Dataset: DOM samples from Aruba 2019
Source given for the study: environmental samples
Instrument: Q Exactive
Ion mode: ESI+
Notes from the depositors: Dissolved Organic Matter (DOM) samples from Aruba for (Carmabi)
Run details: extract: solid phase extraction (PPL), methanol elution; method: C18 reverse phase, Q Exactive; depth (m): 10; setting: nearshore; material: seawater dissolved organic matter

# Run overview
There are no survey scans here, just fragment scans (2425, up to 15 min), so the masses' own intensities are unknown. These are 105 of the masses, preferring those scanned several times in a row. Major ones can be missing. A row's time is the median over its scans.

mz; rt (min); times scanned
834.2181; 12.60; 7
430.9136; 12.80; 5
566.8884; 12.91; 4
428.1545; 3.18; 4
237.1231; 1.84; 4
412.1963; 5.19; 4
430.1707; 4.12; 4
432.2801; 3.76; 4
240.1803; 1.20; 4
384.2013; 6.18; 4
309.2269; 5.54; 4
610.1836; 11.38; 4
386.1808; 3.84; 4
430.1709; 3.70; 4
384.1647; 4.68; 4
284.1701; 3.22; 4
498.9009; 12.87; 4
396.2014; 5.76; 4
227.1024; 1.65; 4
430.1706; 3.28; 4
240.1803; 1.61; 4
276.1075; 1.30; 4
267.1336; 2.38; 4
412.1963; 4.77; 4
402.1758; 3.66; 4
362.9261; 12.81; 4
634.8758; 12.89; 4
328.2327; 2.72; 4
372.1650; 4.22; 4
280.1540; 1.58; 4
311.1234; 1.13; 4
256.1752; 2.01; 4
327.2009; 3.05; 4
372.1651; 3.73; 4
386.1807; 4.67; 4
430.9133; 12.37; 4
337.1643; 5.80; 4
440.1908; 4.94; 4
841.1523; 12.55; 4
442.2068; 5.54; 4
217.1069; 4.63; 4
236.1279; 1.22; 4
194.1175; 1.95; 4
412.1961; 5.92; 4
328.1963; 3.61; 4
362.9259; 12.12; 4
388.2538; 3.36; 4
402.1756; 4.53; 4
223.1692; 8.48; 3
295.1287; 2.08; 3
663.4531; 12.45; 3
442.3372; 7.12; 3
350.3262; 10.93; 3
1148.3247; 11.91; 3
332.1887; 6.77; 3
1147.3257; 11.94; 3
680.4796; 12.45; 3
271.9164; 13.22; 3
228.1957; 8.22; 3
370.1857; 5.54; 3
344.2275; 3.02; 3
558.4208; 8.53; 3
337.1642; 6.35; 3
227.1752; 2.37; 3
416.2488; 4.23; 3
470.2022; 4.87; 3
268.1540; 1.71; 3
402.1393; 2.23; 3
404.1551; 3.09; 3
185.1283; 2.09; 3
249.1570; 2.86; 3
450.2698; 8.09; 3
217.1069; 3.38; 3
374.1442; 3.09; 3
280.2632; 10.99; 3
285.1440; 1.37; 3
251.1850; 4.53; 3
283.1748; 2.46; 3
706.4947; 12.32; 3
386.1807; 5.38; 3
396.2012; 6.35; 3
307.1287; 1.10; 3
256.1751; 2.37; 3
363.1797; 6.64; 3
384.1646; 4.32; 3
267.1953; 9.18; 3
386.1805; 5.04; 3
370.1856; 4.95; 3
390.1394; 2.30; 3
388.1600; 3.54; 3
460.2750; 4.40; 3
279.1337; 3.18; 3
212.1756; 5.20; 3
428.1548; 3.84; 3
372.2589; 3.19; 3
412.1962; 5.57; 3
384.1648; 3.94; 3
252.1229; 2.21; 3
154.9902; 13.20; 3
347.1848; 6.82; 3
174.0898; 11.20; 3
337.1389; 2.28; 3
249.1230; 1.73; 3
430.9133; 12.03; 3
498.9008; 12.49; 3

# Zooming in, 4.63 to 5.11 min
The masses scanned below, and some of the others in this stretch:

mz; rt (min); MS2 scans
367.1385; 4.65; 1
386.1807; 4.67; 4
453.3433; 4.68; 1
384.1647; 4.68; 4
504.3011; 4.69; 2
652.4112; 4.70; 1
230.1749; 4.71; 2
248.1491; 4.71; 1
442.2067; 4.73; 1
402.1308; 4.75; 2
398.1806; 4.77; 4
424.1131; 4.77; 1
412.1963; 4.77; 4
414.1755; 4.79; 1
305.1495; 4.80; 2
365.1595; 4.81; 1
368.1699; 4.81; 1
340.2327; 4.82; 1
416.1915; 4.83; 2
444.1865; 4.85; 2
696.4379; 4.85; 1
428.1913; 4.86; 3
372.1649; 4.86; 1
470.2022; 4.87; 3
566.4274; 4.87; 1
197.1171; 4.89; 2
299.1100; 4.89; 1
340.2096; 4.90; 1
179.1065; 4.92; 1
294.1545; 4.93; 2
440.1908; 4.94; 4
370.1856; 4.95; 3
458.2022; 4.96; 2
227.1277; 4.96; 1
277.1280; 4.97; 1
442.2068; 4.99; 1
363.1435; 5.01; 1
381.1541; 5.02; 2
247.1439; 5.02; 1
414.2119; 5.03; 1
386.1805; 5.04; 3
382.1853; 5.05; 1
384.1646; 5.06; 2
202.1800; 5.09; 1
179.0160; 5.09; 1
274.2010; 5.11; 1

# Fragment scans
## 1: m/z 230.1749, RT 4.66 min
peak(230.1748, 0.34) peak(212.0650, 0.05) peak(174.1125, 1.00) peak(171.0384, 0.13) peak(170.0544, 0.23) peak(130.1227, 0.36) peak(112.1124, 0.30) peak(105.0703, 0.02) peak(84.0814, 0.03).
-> [M+H]+ of C12H23NO3, probably Icaridin, CCC(C)OC(=O)N1CCCCC1CCO. (p = 0.80). Likely class: Piperidines.
Annotated peaks:
- 112.1124 = C7H14N+
- 130.1227 = C7H16NO+ (piece *N1CCCCC1CCO)
- 174.1125 = C8H16NO3+ (piece *OC(=O)N1CCCCC1CCO)
- 230.1748 = precursor
Candidates for C12H23NO3 [M+H]+, with the chance of each:
- Icaridin, CCC(C)OC(=O)N1CCCCC1CCO: 0.80
- none of these: 0.20

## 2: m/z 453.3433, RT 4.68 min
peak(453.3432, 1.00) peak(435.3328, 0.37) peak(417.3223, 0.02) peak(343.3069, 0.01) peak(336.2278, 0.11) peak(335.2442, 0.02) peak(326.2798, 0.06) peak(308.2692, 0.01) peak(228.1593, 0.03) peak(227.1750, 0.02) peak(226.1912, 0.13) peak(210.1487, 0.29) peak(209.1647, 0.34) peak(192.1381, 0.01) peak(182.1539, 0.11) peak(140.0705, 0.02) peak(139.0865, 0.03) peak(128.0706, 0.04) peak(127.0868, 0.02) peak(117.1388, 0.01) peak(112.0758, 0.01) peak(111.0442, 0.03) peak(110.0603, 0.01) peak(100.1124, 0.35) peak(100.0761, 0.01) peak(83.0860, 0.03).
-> Composition C24H45N4O4+; not identified further. (p = 1.00). Likely class: Lactams.
Annotated peaks:
- 83.0860 = C6H11+
- 100.1124 = C6H14N+
- 111.0442 = C6H7O2+
- 127.0868 = C6H11N2O+
- 128.0706 = C6H10NO2+
- 139.0865 = C7H11N2O+
- 140.0705 = C7H10NO2+
- 182.1539 = C11H20NO+
- 209.1647 = C12H21N2O+
- 210.1487 = C12H20NO2+
- 226.1912 = C12H24N3O+
- 227.1750 = C12H23N2O2+
- 228.1593 = C12H22NO3+
- 326.2798 = C18H36N3O2+
- 335.2442 = C18H31N4O2+
- 336.2278 = C18H30N3O3+
- 417.3223 = C24H41N4O2+
- 435.3328 = C24H43N4O3+
- 453.3432 = precursor

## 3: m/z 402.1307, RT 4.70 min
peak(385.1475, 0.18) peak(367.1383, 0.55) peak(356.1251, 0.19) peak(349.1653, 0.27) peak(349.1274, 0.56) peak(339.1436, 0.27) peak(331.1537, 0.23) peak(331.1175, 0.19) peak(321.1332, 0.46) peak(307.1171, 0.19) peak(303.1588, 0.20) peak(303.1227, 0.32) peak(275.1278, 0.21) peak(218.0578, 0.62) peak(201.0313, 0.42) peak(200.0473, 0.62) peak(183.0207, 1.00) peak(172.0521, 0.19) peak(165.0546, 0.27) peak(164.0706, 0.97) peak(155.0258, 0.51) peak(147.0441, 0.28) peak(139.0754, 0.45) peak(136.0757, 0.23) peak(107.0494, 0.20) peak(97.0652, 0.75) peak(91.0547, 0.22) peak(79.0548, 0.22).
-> Mass differences fit CH2O2 to 356.1251. Ranked ion formulas (unconfirmed): C17H25NO8P+, score 0.57. The first would be C17H24NO8P as [M+H]+. Under C17H25NO8P+: fragments: 356.1251 C16H23NO6P+, 303.1227 C17H19O5+, 275.1278 C16H19O4+, 218.0578 C8H13NO4P+, 201.0313 C8H10O4P+, 200.0473 C8H11NO3P+, 183.0207 C8H8O3P+, 165.0546 C9H9O3+, 164.0706 C9H10NO2+, 147.0441 C9H7O2+, 139.0754 C8H11O2+, 136.0757 C8H10NO+, 107.0494 C7H7O+, 97.0652 C6H9O+, 91.0547 C7H7+, 79.0548 C6H7+.

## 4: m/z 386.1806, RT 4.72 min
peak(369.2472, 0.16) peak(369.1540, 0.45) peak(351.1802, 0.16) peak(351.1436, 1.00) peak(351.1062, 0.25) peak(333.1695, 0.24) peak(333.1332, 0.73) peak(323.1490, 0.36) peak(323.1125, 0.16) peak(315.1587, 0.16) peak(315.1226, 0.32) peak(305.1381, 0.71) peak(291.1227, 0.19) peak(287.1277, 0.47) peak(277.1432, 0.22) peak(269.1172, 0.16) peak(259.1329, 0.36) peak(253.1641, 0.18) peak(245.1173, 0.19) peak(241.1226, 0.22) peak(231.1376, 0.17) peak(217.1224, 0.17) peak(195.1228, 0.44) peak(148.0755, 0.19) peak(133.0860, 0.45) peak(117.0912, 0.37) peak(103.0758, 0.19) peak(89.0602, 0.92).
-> Likely formula C18H24O8 ([M+NH4]+, ion C18H28NO8+). (p = 0.97).
Annotated peaks:
- 89.0602 = C4H9O2+
- 103.0758 = C5H11O2+
- 117.0912 = C6H13O2+
- 133.0860 = C6H13O3+
- 195.1228 = C8H19O5+
- 217.1224 = C14H17O2+
- 231.1376 = C15H19O2+
- 241.1226 = C16H17O2+
- 245.1173 = C15H17O3+
- 259.1329 = C16H19O3+
- 269.1172 = C17H17O3+
- 277.1432 = C16H21O4+
- 287.1277 = C17H19O4+
- 291.1227 = C16H19O5+
- 305.1381 = C17H21O5+
- 315.1226 = C18H19O5+
- 323.1125 = C16H19O7+
- 323.1490 = C17H23O6+
- 333.1332 = C18H21O6+
- 351.1436 = C18H23O7+
- 369.1540 = C18H25O8+

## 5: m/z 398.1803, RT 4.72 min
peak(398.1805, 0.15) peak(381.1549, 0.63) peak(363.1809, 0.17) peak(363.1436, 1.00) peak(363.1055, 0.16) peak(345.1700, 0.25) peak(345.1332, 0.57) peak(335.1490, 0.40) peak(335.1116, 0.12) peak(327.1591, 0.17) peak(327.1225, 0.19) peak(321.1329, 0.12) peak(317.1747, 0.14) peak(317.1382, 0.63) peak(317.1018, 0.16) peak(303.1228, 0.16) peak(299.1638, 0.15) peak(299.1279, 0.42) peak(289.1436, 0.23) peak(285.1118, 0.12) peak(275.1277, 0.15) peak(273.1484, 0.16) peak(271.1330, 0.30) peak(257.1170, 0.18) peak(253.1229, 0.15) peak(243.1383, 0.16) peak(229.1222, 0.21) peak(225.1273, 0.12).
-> Likely formula C19H24O8 ([M+NH4]+, ion C19H28NO8+). (p = 0.99).
Annotated peaks:
- 225.1273 = C16H17O+
- 229.1222 = C15H17O2+
- 243.1383 = C16H19O2+
- 253.1229 = C17H17O2+
- 257.1170 = C16H17O3+
- 271.1330 = C17H19O3+
- 273.1484 = C17H21O3+
- 275.1277 = C16H19O4+
- 285.1118 = C17H17O4+
- 289.1436 = C17H21O4+
- 299.1279 = C18H19O4+
- 303.1228 = C17H19O5+
- 317.1018 = C17H17O6+
- 317.1382 = C18H21O5+
- 321.1329 = C17H21O6+
- 327.1225 = C19H19O5+
- 335.1490 = C18H23O6+
- 345.1332 = C19H21O6+
- 363.1436 = C19H23O7+
- 381.1549 = C19H25O8+
- 398.1805 = precursor

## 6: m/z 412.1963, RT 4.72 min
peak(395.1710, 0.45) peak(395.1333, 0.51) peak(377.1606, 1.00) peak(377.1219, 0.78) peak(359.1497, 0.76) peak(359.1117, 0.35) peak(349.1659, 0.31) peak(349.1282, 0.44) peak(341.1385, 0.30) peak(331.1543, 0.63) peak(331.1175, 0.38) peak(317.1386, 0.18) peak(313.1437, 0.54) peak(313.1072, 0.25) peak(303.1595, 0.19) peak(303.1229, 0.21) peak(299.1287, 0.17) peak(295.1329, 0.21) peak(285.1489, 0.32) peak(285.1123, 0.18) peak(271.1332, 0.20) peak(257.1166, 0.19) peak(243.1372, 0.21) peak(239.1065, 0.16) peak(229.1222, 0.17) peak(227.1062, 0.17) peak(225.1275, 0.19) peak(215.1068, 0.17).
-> Likely formula C20H26O8 ([M+NH4]+, ion C20H30NO8+). (p = 0.98).
Annotated peaks:
- 215.1068 = C14H15O2+
- 225.1275 = C16H17O+
- 229.1222 = C15H17O2+
- 243.1372 = C16H19O2+
- 271.1332 = C17H19O3+
- 285.1123 = C17H17O4+
- 285.1489 = C18H21O3+
- 295.1329 = C19H19O3+
- 299.1287 = C18H19O4+
- 303.1229 = C17H19O5+
- 303.1595 = C18H23O4+
- 313.1072 = C18H17O5+
- 313.1437 = C19H21O4+
- 317.1386 = C18H21O5+
- 331.1175 = C18H19O6+
- 331.1543 = C19H23O5+
- 341.1385 = C20H21O5+
- 349.1282 = C18H21O7+
- 349.1659 = C19H25O6+
- 359.1497 = C20H23O6+
- 377.1606 = C20H25O7+
- 395.1710 = C20H27O8+

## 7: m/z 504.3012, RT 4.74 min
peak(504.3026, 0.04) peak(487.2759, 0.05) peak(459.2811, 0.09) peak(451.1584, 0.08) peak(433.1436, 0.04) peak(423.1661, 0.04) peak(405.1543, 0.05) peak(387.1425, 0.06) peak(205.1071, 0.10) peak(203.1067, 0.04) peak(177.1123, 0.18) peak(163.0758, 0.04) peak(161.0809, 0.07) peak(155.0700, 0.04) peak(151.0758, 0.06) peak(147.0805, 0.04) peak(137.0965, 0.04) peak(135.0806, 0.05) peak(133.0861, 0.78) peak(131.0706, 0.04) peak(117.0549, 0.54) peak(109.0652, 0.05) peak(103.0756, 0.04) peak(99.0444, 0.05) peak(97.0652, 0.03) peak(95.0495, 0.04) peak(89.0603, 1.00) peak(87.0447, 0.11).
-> Likely formula C21H42O12 ([M+NH4]+, ion C21H46NO12+). (p = 0.94). Likely class: Carboxylic acids and derivatives.
Annotated peaks:
- 87.0447 = C4H7O2+
- 89.0603 = C4H9O2+
- 99.0444 = C5H7O2+
- 109.0652 = C7H9O+
- 117.0549 = C5H9O3+
- 133.0861 = C6H13O3+
- 135.0806 = C9H11O+
- 147.0805 = C10H11O+
- 151.0758 = C9H11O2+
- 161.0809 = C7H13O4+
- 163.0758 = C10H11O2+
- 177.1123 = C8H17O4+
- 205.1071 = C9H17O5+
- 459.2811 = C20H43O11+
- 487.2759 = C21H43O12+
- 504.3026 = precursor
Candidates for C21H42O12 [M+NH4]+, with the chance of each:
- O=C(O)CCOCCOCCOCCOCCOCCOCCOCCOCCOCCO: 0.14
- COC(=O)COCCOCCOCCOCCOCCOCCOCCOCCOCCO: 0.07
- none of these: 0.79

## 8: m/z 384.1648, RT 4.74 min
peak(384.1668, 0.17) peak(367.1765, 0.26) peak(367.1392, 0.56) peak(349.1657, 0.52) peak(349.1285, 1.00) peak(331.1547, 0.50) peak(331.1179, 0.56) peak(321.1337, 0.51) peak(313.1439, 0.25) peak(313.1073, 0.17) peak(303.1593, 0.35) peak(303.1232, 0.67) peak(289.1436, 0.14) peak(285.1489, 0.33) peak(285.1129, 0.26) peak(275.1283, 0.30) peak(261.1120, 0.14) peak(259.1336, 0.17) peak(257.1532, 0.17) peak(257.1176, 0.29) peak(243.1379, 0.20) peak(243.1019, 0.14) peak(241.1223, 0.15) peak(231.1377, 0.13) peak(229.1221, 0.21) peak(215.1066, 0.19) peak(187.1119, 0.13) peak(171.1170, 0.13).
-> Likely formula C18H22O8 ([M+NH4]+, ion C18H26NO8+). (p = 0.96).
Annotated peaks:
- 171.1170 = C13H15+
- 187.1119 = C13H15O+
- 215.1066 = C14H15O2+
- 229.1221 = C15H17O2+
- 231.1377 = C15H19O2+
- 241.1223 = C16H17O2+
- 243.1019 = C15H15O3+
- 243.1379 = C16H19O2+
- 257.1176 = C16H17O3+
- 257.1532 = C17H21O2+
- 259.1336 = C16H19O3+
- 261.1120 = C15H17O4+
- 275.1283 = C16H19O4+
- 285.1129 = C17H17O4+
- 289.1436 = C17H21O4+
- 303.1232 = C17H19O5+
- 313.1073 = C18H17O5+
- 321.1337 = C17H21O6+
- 331.1179 = C18H19O6+
- 349.1285 = C18H21O7+
- 367.1392 = C18H23O8+
- 384.1668 = precursor

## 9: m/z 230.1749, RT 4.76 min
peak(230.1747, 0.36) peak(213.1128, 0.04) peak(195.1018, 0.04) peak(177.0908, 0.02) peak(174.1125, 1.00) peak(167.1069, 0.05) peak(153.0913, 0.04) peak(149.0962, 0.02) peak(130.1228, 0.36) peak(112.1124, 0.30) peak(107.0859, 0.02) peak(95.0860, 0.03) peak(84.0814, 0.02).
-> [M+H]+ of C12H23NO3, probably Icaridin, CCC(C)OC(=O)N1CCCCC1CCO. (p = 0.81). Likely class: Piperidines.
Annotated peaks:
- 112.1124 = C7H14N+
- 130.1228 = C7H16NO+ (piece *N1CCCCC1CCO)
- 167.1069 = C10H15O2+
- 174.1125 = C8H16NO3+ (piece *OC(=O)N1CCCCC1CCO)
- 230.1747 = precursor
Candidates for C12H23NO3 [M+H]+, with the chance of each:
- Icaridin, CCC(C)OC(=O)N1CCCCC1CCO: 0.81
- none of these: 0.19

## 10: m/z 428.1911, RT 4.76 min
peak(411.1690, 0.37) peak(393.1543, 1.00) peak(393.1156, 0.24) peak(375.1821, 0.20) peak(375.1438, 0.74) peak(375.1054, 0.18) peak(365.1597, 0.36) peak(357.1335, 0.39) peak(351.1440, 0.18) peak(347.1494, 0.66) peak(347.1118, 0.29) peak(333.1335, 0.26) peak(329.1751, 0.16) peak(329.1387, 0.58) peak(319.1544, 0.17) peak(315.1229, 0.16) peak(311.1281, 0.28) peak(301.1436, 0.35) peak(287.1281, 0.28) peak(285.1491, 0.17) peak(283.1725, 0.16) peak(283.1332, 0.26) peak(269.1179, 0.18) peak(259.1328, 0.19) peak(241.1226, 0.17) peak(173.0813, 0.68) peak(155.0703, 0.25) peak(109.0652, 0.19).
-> Likely formula C20H26O9 ([M+NH4]+, ion C20H30NO9+). (p = 0.96).
Annotated peaks:
- 109.0652 = C7H9O+
- 155.0703 = C8H11O3+
- 173.0813 = C8H13O4+
- 259.1328 = C16H19O3+
- 269.1179 = C17H17O3+
- 283.1332 = C18H19O3+
- 285.1491 = C18H21O3+
- 287.1281 = C17H19O4+
- 301.1436 = C18H21O4+
- 311.1281 = C19H19O4+
- 315.1229 = C18H19O5+
- 319.1544 = C18H23O5+
- 329.1387 = C19H21O5+
- 333.1335 = C18H21O6+
- 347.1494 = C19H23O6+
- 351.1440 = C18H23O7+
- 357.1335 = C20H21O6+
- 365.1597 = C19H25O7+
- 375.1438 = C20H23O7+
- 393.1543 = C20H25O8+

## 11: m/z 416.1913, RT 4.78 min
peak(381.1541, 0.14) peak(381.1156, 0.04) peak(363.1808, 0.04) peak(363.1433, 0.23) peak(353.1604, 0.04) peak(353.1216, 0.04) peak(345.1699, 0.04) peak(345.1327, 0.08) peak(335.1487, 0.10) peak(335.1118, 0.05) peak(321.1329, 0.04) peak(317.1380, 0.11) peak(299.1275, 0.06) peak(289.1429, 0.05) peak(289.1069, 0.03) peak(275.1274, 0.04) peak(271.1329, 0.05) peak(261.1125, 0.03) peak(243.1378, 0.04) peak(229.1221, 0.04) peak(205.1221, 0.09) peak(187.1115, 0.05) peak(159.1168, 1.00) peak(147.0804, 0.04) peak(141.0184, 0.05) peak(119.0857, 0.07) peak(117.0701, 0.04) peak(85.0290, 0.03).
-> Likely formula C19H26O9 ([M+NH4]+, ion C19H30NO9+). (p = 1.00).
Annotated peaks:
- 117.0701 = C9H9+
- 119.0857 = C9H11+
- 141.0184 = C6H5O4+
- 147.0804 = C10H11O+
- 159.1168 = C12H15+
- 187.1115 = C13H15O+
- 205.1221 = C13H17O2+
- 271.1329 = C17H19O3+
- 289.1429 = C17H21O4+
- 299.1275 = C18H19O4+
- 317.1380 = C18H21O5+
- 335.1487 = C18H23O6+
- 345.1327 = C19H21O6+
- 353.1604 = C18H25O7+
- 363.1433 = C19H23O7+
- 381.1541 = C19H25O8+

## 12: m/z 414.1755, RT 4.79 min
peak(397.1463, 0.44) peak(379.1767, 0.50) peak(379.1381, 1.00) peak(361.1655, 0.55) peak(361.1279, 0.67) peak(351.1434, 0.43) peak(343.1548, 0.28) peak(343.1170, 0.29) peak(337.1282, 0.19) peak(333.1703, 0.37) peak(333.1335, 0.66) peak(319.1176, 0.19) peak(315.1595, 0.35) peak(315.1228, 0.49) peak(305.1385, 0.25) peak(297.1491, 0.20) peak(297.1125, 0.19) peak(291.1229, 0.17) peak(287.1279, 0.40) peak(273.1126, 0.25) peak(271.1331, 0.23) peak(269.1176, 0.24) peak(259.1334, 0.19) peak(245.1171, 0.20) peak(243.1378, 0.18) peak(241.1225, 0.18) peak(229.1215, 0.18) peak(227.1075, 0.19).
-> Likely formula C19H24O9 ([M+NH4]+, ion C19H28NO9+). (p = 0.96).
Annotated peaks:
- 227.1075 = C15H15O2+
- 241.1225 = C16H17O2+
- 243.1378 = C16H19O2+
- 245.1171 = C15H17O3+
- 259.1334 = C16H19O3+
- 269.1176 = C17H17O3+
- 271.1331 = C17H19O3+
- 273.1126 = C16H17O4+
- 287.1279 = C17H19O4+
- 291.1229 = C16H19O5+
- 297.1125 = C18H17O4+
- 305.1385 = C17H21O5+
- 315.1228 = C18H19O5+
- 319.1176 = C17H19O6+
- 333.1335 = C18H21O6+
- 337.1282 = C17H21O7+
- 343.1170 = C19H19O6+
- 351.1434 = C18H23O7+
- 361.1279 = C19H21O7+
- 379.1381 = C19H23O8+

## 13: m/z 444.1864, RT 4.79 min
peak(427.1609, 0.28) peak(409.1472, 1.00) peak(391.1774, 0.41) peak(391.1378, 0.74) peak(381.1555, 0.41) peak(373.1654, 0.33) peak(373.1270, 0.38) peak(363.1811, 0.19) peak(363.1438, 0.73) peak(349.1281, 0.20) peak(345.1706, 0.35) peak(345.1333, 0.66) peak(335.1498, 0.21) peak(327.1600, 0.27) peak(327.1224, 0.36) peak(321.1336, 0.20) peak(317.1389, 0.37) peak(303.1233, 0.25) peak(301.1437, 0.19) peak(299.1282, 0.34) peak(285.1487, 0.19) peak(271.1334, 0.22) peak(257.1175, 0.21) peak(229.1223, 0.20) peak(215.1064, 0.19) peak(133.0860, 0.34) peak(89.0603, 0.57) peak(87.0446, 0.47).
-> Likely formula C20H26O10 ([M+NH4]+, ion C20H30NO10+). (p = 0.96).
Annotated peaks:
- 87.0446 = C4H7O2+
- 89.0603 = C4H9O2+
- 133.0860 = C6H13O3+
- 215.1064 = C14H15O2+
- 229.1223 = C15H17O2+
- 271.1334 = C17H19O3+
- 285.1487 = C18H21O3+
- 299.1282 = C18H19O4+
- 301.1437 = C18H21O4+
- 303.1233 = C17H19O5+
- 317.1389 = C18H21O5+
- 321.1336 = C17H21O6+
- 327.1224 = C19H19O5+
- 335.1498 = C18H23O6+
- 345.1333 = C19H21O6+
- 349.1281 = C18H21O7+
- 363.1438 = C19H23O7+
- 381.1555 = C19H25O8+
- 427.1609 = C20H27O10+

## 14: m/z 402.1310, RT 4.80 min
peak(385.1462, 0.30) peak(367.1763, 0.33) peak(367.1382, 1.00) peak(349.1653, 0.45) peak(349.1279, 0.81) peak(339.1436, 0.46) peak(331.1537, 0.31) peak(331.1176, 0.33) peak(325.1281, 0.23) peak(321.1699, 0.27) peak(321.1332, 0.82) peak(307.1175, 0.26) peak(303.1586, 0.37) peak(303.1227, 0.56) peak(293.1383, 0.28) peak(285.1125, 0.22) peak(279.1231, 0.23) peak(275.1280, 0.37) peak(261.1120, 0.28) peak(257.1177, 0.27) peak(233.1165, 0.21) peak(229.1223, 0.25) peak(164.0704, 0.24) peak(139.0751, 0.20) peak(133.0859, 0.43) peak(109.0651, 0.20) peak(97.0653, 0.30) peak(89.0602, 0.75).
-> Mass differences fit C2H8NO4P to 261.1120. Low-mass fragments fit 133.0859 C6H13O3+, 109.0651 C7H9O+, 97.0653 C6H9O+, 89.0602 C4H9O2+. Commonly read as 133.0859 (polyethylene glycol unit), 89.0602 (polyethylene glycol unit), though other structures fit.

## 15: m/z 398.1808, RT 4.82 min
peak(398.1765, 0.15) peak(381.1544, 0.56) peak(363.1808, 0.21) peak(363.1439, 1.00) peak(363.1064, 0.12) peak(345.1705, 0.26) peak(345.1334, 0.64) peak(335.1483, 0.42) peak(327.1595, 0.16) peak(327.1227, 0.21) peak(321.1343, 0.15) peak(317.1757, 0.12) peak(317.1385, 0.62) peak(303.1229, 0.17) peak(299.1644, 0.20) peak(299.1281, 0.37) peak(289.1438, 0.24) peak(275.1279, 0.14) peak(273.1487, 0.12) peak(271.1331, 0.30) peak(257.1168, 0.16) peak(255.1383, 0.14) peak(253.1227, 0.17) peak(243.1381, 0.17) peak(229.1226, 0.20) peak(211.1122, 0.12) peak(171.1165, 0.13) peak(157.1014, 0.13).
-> Composition C19H28NO8+; not identified further. (p = 1.00).
Annotated peaks:
- 157.1014 = C12H13+
- 171.1165 = C13H15+
- 211.1122 = C15H15O+
- 229.1226 = C15H17O2+
- 243.1381 = C16H19O2+
- 253.1227 = C17H17O2+
- 255.1383 = C17H19O2+
- 257.1168 = C16H17O3+
- 271.1331 = C17H19O3+
- 273.1487 = C17H21O3+
- 275.1279 = C16H19O4+
- 289.1438 = C17H21O4+
- 299.1281 = C18H19O4+
- 303.1229 = C17H19O5+
- 317.1385 = C18H21O5+
- 321.1343 = C17H21O6+
- 327.1227 = C19H19O5+
- 345.1334 = C19H21O6+
- 363.1439 = C19H23O7+
- 381.1544 = C19H25O8+

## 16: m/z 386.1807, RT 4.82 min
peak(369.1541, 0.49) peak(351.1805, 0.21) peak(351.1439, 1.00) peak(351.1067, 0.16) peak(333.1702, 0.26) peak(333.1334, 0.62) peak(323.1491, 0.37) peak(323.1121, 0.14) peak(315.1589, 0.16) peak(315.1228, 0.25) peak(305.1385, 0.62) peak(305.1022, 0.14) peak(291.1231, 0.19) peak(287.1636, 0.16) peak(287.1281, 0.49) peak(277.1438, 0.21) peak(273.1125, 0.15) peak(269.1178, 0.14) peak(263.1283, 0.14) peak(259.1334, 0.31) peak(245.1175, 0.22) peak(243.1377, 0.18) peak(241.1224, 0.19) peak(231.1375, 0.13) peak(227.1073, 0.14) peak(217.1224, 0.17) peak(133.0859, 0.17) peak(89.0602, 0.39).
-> Likely formula C18H24O8 ([M+NH4]+, ion C18H28NO8+). (p = 0.98).
Annotated peaks:
- 89.0602 = C4H9O2+
- 133.0859 = C6H13O3+
- 217.1224 = C14H17O2+
- 227.1073 = C15H15O2+
- 231.1375 = C15H19O2+
- 241.1224 = C16H17O2+
- 243.1377 = C16H19O2+
- 245.1175 = C15H17O3+
- 259.1334 = C16H19O3+
- 263.1283 = C15H19O4+
- 269.1178 = C17H17O3+
- 273.1125 = C16H17O4+
- 277.1438 = C16H21O4+
- 287.1281 = C17H19O4+
- 291.1231 = C16H19O5+
- 305.1022 = C16H17O6+
- 305.1385 = C17H21O5+
- 315.1228 = C18H19O5+
- 323.1121 = C16H19O7+
- 323.1491 = C17H23O6+
- 333.1334 = C18H21O6+
- 351.1439 = C18H23O7+
- 369.1541 = C18H25O8+

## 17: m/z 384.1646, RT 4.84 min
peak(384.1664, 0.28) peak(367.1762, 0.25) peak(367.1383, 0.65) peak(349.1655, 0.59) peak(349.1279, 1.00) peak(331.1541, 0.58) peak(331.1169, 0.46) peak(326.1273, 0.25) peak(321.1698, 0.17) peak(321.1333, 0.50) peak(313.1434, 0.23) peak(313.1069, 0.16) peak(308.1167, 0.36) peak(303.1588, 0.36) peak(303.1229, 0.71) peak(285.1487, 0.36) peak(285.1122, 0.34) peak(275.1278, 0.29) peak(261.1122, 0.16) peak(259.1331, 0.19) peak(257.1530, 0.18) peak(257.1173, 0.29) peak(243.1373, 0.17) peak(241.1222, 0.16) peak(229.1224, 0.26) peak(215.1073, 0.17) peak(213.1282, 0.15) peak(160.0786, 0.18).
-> Likely formula C18H22O8 ([M+NH4]+, ion C18H26NO8+). (p = 0.95).
Annotated peaks:
- 213.1282 = C15H17O+
- 215.1073 = C14H15O2+
- 229.1224 = C15H17O2+
- 241.1222 = C16H17O2+
- 243.1373 = C16H19O2+
- 257.1173 = C16H17O3+
- 257.1530 = C17H21O2+
- 259.1331 = C16H19O3+
- 261.1122 = C15H17O4+
- 275.1278 = C16H19O4+
- 285.1122 = C17H17O4+
- 303.1229 = C17H19O5+
- 313.1069 = C18H17O5+
- 321.1333 = C17H21O6+
- 349.1279 = C18H21O7+
- 367.1383 = C18H23O8+
- 384.1664 = precursor

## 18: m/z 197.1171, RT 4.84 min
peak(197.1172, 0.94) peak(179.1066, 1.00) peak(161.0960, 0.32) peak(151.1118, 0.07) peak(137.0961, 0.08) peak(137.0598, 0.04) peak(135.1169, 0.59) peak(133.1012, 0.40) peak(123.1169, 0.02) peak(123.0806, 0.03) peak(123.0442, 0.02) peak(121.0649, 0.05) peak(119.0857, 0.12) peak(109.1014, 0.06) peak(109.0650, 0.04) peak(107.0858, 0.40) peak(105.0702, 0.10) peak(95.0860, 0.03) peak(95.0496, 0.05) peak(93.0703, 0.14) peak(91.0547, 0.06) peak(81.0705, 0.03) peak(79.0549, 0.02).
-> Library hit: Loliolide; C11H16O3; [M+H]+; CC1(C)CC(O)CC2(C)OC(=O)C=C12. Regioisomers cannot be ruled out by MS2. Belongs to Benzofurans.
Annotated peaks:
- 79.0549 = C6H7+
- 81.0705 = C6H9+
- 91.0547 = C7H7+
- 93.0703 = C7H9+
- 95.0496 = C6H7O+
- 95.0860 = C7H11+
- 105.0702 = C8H9+
- 107.0858 = C8H11+
- 109.0650 = C7H9O+
- 109.1014 = C8H13+
- 119.0857 = C9H11+
- 121.0649 = C8H9O+
- 123.0442 = C7H7O2+
- 123.0806 = C8H11O+
- 123.1169 = C9H15+
- 133.1012 = C10H13+
- 135.1169 = C10H15+
- 137.0598 = C8H9O2+
- 137.0961 = C9H13O+
- 151.1118 = C10H15O+
- 161.0960 = C11H13O+
- 179.1066 = C11H15O2+
- 197.1172 = precursor

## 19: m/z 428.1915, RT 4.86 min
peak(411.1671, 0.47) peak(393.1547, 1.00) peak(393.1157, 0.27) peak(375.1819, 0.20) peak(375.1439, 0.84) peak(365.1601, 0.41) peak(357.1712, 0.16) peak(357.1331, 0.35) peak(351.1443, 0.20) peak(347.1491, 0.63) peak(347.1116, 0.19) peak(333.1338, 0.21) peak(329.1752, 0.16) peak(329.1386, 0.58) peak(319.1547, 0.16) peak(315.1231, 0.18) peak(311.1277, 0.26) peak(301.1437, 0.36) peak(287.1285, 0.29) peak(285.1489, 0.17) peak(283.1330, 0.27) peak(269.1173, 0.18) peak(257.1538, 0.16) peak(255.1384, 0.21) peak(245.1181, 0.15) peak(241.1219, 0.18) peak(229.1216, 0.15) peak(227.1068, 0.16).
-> Likely formula C20H26O9 ([M+NH4]+, ion C20H30NO9+). (p = 0.98).
Annotated peaks:
- 227.1068 = C15H15O2+
- 245.1181 = C15H17O3+
- 255.1384 = C17H19O2+
- 257.1538 = C17H21O2+
- 269.1173 = C17H17O3+
- 283.1330 = C18H19O3+
- 285.1489 = C18H21O3+
- 287.1285 = C17H19O4+
- 301.1437 = C18H21O4+
- 311.1277 = C19H19O4+
- 315.1231 = C18H19O5+
- 319.1547 = C18H23O5+
- 329.1386 = C19H21O5+
- 333.1338 = C18H21O6+
- 347.1491 = C19H23O6+
- 351.1443 = C18H23O7+
- 357.1331 = C20H21O6+
- 365.1601 = C19H25O7+
- 375.1439 = C20H23O7+
- 393.1547 = C20H25O8+

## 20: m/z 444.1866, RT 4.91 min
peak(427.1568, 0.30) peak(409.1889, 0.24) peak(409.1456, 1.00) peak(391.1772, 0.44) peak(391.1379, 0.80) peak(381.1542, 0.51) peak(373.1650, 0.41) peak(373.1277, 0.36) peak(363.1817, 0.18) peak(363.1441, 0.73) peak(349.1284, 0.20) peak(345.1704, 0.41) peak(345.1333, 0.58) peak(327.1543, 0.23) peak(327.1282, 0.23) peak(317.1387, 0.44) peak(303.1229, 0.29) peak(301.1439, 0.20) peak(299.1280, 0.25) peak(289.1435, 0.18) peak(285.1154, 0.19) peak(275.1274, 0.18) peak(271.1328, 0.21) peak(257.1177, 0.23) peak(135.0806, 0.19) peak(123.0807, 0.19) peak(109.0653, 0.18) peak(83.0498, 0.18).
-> Likely formula C20H26O10 ([M+NH4]+, ion C20H30NO10+). (p = 0.96).
Annotated peaks:
- 83.0498 = C5H7O+
- 109.0653 = C7H9O+
- 123.0807 = C8H11O+
- 135.0806 = C9H11O+
- 271.1328 = C17H19O3+
- 275.1274 = C16H19O4+
- 289.1435 = C17H21O4+
- 299.1280 = C18H19O4+
- 301.1439 = C18H21O4+
- 303.1229 = C17H19O5+
- 317.1387 = C18H21O5+
- 327.1282 = C12H23O10+
- 345.1333 = C19H21O6+
- 349.1284 = C18H21O7+
- 363.1441 = C19H23O7+
- 373.1277 = C20H21O7+
- 381.1542 = C19H25O8+

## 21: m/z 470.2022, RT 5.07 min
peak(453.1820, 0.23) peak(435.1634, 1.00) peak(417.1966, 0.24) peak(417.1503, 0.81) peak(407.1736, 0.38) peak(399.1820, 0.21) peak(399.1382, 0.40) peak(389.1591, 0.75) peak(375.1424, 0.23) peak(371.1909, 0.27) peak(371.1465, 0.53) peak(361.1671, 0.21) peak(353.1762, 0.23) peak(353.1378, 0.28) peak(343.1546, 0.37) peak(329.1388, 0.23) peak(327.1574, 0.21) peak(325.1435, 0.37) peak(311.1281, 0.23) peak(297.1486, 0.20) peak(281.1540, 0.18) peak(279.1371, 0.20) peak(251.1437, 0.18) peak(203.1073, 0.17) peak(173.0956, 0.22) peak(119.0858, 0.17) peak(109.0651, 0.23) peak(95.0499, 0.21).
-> Likely formula C22H28O10 ([M+NH4]+, ion C22H32NO10+). (p = 0.94).
Annotated peaks:
- 95.0499 = C6H7O+
- 109.0651 = C7H9O+
- 119.0858 = C9H11+
- 173.0956 = C12H13O+
- 203.1073 = C13H15O2+
- 251.1437 = C18H19O+
- 281.1540 = C19H21O2+
- 297.1486 = C19H21O3+
- 311.1281 = C19H19O4+
- 325.1435 = C20H21O4+
- 329.1388 = C19H21O5+
- 343.1546 = C20H23O5+
- 353.1378 = C21H21O5+
- 389.1591 = C21H25O7+

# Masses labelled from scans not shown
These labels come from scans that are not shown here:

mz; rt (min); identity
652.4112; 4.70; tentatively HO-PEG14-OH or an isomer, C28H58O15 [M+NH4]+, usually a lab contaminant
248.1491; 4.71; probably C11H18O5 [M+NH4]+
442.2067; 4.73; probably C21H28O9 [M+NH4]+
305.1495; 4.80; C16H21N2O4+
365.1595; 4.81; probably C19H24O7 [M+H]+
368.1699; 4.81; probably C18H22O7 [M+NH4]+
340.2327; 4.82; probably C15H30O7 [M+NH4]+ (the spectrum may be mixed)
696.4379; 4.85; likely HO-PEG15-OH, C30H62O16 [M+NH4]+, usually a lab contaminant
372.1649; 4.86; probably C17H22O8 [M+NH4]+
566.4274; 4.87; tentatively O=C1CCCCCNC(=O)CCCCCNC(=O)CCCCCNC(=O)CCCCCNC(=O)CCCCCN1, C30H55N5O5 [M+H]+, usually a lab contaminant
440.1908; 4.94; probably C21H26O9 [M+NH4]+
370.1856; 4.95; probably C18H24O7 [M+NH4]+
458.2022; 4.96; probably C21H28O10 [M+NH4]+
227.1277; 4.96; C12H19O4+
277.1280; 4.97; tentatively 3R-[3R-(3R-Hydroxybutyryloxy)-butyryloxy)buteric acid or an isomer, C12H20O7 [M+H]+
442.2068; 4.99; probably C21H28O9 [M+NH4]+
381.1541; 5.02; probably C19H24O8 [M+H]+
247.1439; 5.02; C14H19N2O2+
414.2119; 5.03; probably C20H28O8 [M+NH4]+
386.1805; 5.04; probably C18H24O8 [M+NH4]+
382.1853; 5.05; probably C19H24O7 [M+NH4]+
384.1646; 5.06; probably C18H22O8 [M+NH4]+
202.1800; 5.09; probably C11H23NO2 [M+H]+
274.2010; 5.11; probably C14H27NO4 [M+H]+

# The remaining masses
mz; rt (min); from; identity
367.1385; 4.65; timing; probably [M+H]+ of the molecule that gives 384.1647 (C18H22O8)
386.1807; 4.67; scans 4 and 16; probably C18H24O8 [M+NH4]+
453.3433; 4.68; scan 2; C24H45N4O4+
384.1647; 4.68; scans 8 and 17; probably C18H22O8 [M+NH4]+
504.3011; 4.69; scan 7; probably C21H42O12 [M+NH4]+, in a PEG-type series, so probably a contaminant
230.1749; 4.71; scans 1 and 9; likely Icaridin, C12H23NO3 [M+H]+
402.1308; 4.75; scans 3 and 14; no label
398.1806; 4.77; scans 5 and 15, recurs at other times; probably C19H24O8 [M+NH4]+ (perhaps background, or a peak's tail)
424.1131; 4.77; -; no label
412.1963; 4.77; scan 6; probably C20H26O8 [M+NH4]+
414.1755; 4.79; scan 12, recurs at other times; probably C19H24O9 [M+NH4]+ (perhaps background, or a peak's tail)
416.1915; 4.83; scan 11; probably C19H26O9 [M+NH4]+
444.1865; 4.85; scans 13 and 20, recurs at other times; probably C20H26O10 [M+NH4]+ (perhaps background, or a peak's tail)
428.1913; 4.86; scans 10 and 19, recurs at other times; probably C20H26O9 [M+NH4]+ (perhaps background, or a peak's tail)
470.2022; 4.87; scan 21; probably C22H28O10 [M+NH4]+
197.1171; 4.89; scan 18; putatively Loliolide, C11H16O3 [M+H]+
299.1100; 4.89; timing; probably [M+Na]+ of the molecule that gives 277.1280 (C12H20O7)
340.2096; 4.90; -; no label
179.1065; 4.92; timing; probably [M+H-H2O]+ of the molecule that gives 197.1171 (putatively Loliolide)
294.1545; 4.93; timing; probably [M+NH4]+ of the molecule that gives 277.1280 (C12H20O7)
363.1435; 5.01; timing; probably [M+H-H2O]+ of the molecule that gives 381.1541 (C19H24O8)
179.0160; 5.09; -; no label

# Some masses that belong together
- At 4.68 min, 2 masses probably come from one molecule, C18H22O8: 384.1647 [M+NH4]+ and 367.1385 [M+H]+.
- At 4.89 min, 2 masses probably come from one molecule, putatively Loliolide (C11H16O3): 197.1171 [M+H]+ and 179.1065 [M+H-H2O]+.
- At 4.97 min, 3 masses probably come from one molecule, tentatively 3R-[3R-(3R-Hydroxybutyryloxy)-butyryloxy)buteric acid or an isomer (C12H20O7): 277.1280 [M+H]+, 299.1100 [M+Na]+ and 294.1545 [M+NH4]+.
- At 5.02 min, 2 masses probably come from one molecule, C19H24O8: 381.1541 [M+H]+ and 363.1435 [M+H-H2O]+.